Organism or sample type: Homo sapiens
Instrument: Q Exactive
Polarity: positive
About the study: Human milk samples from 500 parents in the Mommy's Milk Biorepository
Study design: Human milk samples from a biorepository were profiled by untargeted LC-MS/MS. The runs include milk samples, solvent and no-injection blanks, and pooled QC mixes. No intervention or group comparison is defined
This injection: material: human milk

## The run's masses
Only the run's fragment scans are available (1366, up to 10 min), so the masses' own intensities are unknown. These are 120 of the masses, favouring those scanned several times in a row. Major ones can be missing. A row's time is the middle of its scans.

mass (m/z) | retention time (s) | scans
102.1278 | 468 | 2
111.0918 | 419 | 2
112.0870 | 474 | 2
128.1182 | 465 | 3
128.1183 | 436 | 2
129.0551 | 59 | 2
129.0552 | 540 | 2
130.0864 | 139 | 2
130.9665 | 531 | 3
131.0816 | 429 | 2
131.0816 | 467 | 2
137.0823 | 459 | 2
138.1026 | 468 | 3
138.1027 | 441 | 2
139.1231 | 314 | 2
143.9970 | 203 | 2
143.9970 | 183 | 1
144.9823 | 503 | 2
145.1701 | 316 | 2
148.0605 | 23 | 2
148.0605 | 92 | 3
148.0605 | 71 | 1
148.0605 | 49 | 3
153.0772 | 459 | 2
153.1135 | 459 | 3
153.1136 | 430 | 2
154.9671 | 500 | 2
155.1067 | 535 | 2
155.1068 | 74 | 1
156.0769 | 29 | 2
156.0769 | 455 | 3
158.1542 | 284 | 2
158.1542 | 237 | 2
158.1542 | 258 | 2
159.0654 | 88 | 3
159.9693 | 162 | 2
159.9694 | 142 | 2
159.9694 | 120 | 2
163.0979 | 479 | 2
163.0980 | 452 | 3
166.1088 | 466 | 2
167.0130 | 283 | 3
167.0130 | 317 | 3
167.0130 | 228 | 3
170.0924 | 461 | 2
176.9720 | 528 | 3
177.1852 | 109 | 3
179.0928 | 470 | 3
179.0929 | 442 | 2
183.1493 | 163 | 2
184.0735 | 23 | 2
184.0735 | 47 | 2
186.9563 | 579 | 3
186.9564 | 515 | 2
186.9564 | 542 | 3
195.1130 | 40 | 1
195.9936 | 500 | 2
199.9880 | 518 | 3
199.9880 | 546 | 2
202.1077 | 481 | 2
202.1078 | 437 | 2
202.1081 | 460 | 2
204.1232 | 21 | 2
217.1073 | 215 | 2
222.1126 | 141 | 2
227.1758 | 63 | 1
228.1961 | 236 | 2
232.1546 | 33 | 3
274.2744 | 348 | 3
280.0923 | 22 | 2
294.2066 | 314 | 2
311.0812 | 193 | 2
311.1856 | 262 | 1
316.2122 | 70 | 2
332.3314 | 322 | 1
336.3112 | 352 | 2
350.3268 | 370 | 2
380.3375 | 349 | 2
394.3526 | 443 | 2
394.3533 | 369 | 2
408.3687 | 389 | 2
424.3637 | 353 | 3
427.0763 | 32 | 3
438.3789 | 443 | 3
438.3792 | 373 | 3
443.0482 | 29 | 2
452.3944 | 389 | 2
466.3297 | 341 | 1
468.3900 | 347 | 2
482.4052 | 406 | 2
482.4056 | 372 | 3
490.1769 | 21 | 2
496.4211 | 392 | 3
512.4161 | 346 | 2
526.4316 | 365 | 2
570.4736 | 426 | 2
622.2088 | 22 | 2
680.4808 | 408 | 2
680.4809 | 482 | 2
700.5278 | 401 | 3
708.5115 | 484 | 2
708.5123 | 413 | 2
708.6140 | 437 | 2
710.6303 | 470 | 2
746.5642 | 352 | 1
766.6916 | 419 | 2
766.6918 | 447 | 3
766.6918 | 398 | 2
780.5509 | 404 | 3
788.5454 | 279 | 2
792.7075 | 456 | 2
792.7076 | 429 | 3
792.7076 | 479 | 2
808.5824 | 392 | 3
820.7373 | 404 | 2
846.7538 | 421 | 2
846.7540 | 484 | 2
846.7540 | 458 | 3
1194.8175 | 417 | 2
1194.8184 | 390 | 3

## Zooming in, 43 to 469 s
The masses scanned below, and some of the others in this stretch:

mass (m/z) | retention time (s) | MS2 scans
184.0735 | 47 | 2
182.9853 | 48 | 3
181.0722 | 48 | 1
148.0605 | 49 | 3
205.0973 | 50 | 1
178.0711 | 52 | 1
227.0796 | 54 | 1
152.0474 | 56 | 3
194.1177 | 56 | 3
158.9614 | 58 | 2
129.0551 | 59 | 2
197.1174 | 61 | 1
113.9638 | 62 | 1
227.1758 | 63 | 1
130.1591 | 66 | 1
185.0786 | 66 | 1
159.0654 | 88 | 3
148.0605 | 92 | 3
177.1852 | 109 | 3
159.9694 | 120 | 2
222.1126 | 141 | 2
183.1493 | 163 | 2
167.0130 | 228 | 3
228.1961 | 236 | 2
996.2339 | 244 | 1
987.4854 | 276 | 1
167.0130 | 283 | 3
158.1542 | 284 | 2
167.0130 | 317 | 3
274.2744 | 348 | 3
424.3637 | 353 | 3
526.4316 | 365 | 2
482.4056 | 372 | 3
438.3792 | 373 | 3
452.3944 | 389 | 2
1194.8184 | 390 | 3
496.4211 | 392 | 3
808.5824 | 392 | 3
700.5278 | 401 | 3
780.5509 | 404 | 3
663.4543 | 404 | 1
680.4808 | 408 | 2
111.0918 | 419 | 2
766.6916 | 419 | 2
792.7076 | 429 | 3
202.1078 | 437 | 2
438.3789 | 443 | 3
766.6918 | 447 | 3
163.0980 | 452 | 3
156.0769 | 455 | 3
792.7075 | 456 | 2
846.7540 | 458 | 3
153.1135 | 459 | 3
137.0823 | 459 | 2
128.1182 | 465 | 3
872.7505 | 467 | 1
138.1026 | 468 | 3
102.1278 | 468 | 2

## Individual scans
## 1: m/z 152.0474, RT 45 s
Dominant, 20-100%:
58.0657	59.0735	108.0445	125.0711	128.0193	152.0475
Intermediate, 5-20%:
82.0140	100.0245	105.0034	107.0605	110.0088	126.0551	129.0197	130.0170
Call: Best ion formula, uncertain: C6H11KNO+. Another ion of the same compound would help confirm this.

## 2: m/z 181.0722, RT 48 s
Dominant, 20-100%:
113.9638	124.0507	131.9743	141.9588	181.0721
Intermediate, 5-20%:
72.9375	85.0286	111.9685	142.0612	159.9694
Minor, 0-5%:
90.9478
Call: The ion is C7H9N4O2+. Much of the strong signal is not assigned to this ion.

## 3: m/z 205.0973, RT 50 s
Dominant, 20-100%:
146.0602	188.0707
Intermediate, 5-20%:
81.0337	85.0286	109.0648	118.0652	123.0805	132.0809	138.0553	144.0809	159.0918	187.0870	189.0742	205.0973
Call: C11H12N2O2, [M+H]+: Tryptophan or an isomer (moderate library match). NC(Cc1c[nH]c2ccccc12)C(=O)O Could also be O=C(O)CNCc1c[nH]c2ccccc12. Compound class: Organoheterocyclic compounds > Indoles and derivatives.
Peaks:
205.0973: C11H13N2O2+ precursor
188.0707: C11H10NO2+ loss of NH3
159.0918: C10H11N2+ loss of CH2O2
146.0602: C9H8NO+ loss of C2H5NO
144.0809: C10H10N+ loss of CH3NO2
132.0809: C9H10N+ loss of C2H3NO2
118.0652: C8H8N+ loss of C3H5NO2

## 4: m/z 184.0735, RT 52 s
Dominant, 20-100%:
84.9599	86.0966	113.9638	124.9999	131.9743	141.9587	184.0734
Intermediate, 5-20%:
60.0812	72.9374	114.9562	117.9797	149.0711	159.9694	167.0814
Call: The ion is C5H15NO4P+. Much of the strong signal is not assigned to this ion.

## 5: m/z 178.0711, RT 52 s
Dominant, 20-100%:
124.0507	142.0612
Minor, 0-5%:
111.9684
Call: Best ion formula, uncertain: C6H12NO5+. A better scan would help confirm this. Much of the strong signal is not assigned to this ion.

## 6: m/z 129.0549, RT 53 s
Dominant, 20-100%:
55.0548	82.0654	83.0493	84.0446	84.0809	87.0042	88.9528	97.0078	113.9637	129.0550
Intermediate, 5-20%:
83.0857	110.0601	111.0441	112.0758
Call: Losses from the precursor: H2O to 111.0441, CH2O2 to 83.0493, C2H2O3 to 55.0548. By mass alone: 111.0441 C6H7O2+, 84.0446 C4H6NO+, 83.0493 C5H7O+, 55.0548 C4H7+. Possible markers: 84.0446 (glutamate or glutamine fragment). No confident formula. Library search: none.

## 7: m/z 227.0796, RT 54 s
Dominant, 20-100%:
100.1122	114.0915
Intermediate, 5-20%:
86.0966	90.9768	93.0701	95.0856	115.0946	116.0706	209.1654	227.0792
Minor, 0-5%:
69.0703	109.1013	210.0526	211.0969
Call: Elutes with scan 3, and the two masses fit one molecule, C11H12N2O2, as [M+H]+ there and [M+Na]+ here. So this ion is probably C11H12N2NaO2+.

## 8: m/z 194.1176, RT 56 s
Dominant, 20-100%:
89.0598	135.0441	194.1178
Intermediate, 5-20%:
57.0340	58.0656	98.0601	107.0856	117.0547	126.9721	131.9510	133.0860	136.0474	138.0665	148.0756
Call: Ion C11H16NO2+, likely [M+H]+ of C11H15NO2; structure open. (p = 0.77).
Peaks:
194.1178: C11H16NO2+ precursor
148.0756: C9H10NO+ loss of C2H6O
135.0441: C8H7O2+ loss of C3H9N
107.0856: C8H11+ loss of C3H5NO2
98.0601: C5H8NO+ loss of C6H8O
58.0656: C3H8N+
57.0340: C3H5O+

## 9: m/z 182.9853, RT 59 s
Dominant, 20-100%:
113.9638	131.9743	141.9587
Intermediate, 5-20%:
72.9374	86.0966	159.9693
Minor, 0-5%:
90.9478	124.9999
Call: Reads as inorganic or metal-containing ion. (p = 0.80)

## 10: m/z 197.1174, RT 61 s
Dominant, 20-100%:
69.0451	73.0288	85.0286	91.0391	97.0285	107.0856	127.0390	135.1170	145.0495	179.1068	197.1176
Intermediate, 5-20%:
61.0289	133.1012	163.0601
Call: Losses from the precursor: H2O to 179.1068, CH2O2 + H2O to 133.1012. By mass alone: 135.1170 C10H15+, 133.1012 C10H13+, 127.0390 C6H7O3+, 107.0856 C8H11+, 97.0285 C5H5O2+, 91.0391 C3H7O3+, 85.0286 C4H5O2+, 73.0288 C3H5O2+, 61.0289 C2H5O2+. No confident formula. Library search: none.

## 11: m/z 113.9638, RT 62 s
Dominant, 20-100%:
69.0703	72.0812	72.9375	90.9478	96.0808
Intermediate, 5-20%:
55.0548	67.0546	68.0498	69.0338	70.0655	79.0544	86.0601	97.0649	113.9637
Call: Probably not a sample metabolite as such: iron adduct ion, FeC2H4NO+. A better scan would help confirm this. (p = 0.95)

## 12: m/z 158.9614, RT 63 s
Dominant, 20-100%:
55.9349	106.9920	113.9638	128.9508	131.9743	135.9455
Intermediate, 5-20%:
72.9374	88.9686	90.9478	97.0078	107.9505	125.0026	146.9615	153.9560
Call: Reads as salt cluster ion. (p = 0.80)

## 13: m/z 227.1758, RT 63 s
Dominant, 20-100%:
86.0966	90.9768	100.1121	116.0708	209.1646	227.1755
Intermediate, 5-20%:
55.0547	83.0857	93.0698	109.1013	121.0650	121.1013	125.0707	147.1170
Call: Ion C12H23N2O2+, likely [M+H]+ of C12H22N2O2; structure open. (p = 0.80).
Peaks:
227.1755: C12H23N2O2+ precursor
209.1646: C12H21N2O+ loss of H2O
147.1170: C11H15+
125.0707: C6H9N2O+
121.1013: C9H13+
121.0650: C8H9O+
116.0708: C5H10NO2+
109.1013: C8H13+
100.1121: C6H14N+
93.0698: C7H9+
86.0966: C5H12N+
83.0857: C6H11+
55.0547: C4H7+
Candidates for C12H22N2O2 [M+H]+, with the chance of each:
0.06 1,8-diazacyclotetradecane-2,7-dione, O=C1CCCCC(=O)NCCCCCCN1
0.05 Cyclo(L-leucyl-leucyl), CC(C)CC1NC(=O)C(CC(C)C)NC1=O
0.89 not listed

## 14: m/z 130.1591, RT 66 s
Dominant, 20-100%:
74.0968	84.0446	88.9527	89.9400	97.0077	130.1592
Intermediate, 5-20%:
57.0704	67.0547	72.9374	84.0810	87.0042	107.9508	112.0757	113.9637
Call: The ion is C8H20N+. A better scan would help confirm this. Much of the strong signal is not assigned to this ion.

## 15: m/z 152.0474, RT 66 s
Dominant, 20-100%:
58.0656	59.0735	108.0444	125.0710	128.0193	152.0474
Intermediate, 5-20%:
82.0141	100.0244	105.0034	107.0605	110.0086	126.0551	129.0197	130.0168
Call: Best ion formula, uncertain: C6H11KNO+. Another ion of the same compound would help confirm this.

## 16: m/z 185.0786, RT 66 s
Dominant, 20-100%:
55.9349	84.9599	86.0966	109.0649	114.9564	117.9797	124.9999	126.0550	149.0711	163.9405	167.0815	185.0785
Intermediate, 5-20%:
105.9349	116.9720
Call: By mass alone: 126.0550 C6H8NO2+. No confident formula. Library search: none.

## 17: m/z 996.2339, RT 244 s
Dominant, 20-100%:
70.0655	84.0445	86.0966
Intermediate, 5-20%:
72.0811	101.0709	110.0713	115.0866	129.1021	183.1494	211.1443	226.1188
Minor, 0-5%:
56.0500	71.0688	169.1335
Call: By mass alone: 129.1021 C6H13N2O+, 115.0866 C5H11N2O+, 110.0713 C5H8N3+, 101.0709 C4H9N2O+, 86.0966 C5H12N+, 84.0445 C4H6NO+, 72.0811 C4H10N+, 70.0655 C4H8N+. Possible markers: 86.0966 (leucine or isoleucine immonium), 84.0445 (glutamate or glutamine fragment), 70.0655 (proline immonium). No confident formula. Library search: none.

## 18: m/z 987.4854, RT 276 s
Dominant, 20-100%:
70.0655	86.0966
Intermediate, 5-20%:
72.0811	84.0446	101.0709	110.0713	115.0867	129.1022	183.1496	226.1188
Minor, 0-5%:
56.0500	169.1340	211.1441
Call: By mass alone: 129.1022 C6H13N2O+, 115.0867 C5H11N2O+, 110.0713 C5H8N3+, 101.0709 C4H9N2O+, 86.0966 C5H12N+, 84.0446 C4H6NO+, 72.0811 C4H10N+, 70.0655 C4H8N+. Possible markers: 86.0966 (leucine or isoleucine immonium), 84.0446 (glutamate or glutamine fragment), 70.0655 (proline immonium). No confident formula. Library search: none.

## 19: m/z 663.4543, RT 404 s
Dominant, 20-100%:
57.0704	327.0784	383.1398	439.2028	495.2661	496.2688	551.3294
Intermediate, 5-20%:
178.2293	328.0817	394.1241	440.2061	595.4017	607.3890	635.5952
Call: Likely Tris(2,4-di-tert-butylphenyl)phosphate, CC(C)(C)c1ccc(OP(=O)(Oc2ccc(C(C)(C)C)cc2C(C)(C)C)Oc2ccc(C(C)(C)C)cc2C(C)(C)C)c(C(C)(C)C)c1 or a close isomer (C42H63O4P, [M+H]+). (p = 0.75). Class: Organic phosphoric acids and derivatives.
Peaks:
551.3294: C34H48O4P+
495.2661: C30H40O4P+
439.2028: C26H32O4P+
327.0784: C18H16O4P+
57.0704: C4H9+
Candidates for C42H63O4P [M+H]+, with the chance of each:
0.41 Tris(2,4-di-tert-butylphenyl)phosphate, CC(C)(C)c1ccc(OP(=O)(Oc2ccc(C(C)(C)C)cc2C(C)(C)C)Oc2ccc(C(C)(C)C)cc2C(C)(C)C)c(C(C)(C)C)c1
0.59 not listed

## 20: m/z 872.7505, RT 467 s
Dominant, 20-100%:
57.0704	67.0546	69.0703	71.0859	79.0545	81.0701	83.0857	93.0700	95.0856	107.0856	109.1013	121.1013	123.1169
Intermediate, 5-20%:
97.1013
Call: By mass alone: 123.1169 C9H15+, 121.1013 C9H13+, 109.1013 C8H13+, 107.0856 C8H11+, 97.1013 C7H13+, 95.0856 C7H11+, 93.0700 C7H9+, 83.0857 C6H11+, 81.0701 C6H9+, 79.0545 C6H7+, 71.0859 C5H11+, 69.0703 C5H9+, 67.0546 C5H7+. No confident formula. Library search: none.

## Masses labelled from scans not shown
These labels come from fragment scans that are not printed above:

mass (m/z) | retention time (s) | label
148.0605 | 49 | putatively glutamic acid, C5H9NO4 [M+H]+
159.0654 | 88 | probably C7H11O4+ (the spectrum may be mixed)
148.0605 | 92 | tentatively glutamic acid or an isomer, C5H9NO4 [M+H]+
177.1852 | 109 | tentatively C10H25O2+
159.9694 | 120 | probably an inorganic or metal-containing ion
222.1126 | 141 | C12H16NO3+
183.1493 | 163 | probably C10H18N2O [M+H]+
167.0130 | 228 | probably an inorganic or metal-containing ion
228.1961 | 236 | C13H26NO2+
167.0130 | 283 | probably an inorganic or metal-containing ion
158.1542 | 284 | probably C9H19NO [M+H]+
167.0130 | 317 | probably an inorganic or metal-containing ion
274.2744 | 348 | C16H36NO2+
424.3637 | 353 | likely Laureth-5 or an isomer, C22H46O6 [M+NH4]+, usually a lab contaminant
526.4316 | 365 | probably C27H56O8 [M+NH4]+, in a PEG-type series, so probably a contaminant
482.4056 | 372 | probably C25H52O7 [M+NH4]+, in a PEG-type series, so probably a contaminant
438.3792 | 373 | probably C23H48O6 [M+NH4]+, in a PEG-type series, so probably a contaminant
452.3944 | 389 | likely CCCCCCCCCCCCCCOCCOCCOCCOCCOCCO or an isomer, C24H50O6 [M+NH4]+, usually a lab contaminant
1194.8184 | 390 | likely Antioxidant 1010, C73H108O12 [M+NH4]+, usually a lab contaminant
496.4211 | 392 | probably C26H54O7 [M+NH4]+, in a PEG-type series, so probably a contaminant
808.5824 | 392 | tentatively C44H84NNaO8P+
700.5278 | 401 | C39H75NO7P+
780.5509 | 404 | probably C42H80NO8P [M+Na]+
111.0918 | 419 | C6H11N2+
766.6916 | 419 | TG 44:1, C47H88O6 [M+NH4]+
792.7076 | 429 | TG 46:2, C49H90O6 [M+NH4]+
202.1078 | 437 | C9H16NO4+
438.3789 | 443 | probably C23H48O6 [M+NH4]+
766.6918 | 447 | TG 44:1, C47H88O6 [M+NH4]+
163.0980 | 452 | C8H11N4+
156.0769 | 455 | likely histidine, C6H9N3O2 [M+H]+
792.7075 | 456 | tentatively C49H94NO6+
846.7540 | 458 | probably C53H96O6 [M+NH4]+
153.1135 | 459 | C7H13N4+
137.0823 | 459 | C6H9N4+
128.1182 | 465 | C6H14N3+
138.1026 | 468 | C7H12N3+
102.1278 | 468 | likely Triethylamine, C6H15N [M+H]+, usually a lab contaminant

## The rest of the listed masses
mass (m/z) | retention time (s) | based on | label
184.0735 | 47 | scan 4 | probably C5H15NO4P+ (the spectrum may be mixed)
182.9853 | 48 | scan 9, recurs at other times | probably an inorganic or metal-containing ion (perhaps background, or a peak's tail)
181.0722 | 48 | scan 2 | probably C7H9N4O2+ (the spectrum may be mixed)
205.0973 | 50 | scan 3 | tentatively Tryptophan or an isomer, C11H12N2O2 [M+H]+
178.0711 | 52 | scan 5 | tentatively C6H12NO5+ (the spectrum may be mixed)
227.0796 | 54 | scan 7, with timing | probably [M+Na]+ of the molecule that gives 205.0973 (tentatively Tryptophan or an isomer)
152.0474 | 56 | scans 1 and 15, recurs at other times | tentatively C6H11KNO+ (perhaps background, or a peak's tail)
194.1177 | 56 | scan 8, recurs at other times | probably C11H15NO2 [M+H]+ (perhaps background, or a peak's tail)
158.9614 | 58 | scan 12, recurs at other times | probably a salt cluster ion (perhaps background, or a peak's tail)
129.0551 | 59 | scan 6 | no label
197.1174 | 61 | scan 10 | no label
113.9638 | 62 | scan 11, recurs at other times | probably an iron adduct ion (perhaps background, or a peak's tail)
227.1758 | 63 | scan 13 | probably C12H22N2O2 [M+H]+
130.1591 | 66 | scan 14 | probably C8H20N+ (the spectrum may be mixed)
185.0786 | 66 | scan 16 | no label
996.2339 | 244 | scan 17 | no label
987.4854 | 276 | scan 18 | no label
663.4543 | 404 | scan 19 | likely Tris(2,4-di-tert-butylphenyl)phosphate or an isomer, C42H63O4P [M+H]+, usually a lab contaminant
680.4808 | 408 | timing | probably [M+NH4]+ of the molecule that gives 663.4543 (likely Tris(2,4-di-tert-butylphenyl)phosphate or an isomer), usually a lab contaminant
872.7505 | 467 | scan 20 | no label

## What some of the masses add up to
- At 50 s, 2 masses probably come from one molecule, tentatively Tryptophan or an isomer (C11H12N2O2): 205.0973 [M+H]+ and 227.0796 [M+Na]+.
- At 404 s, 2 masses probably come from one molecule, likely Tris(2,4-di-tert-butylphenyl)phosphate or an isomer (C42H63O4P), usually a lab contaminant: 663.4543 [M+H]+ and 680.4808 [M+NH4]+.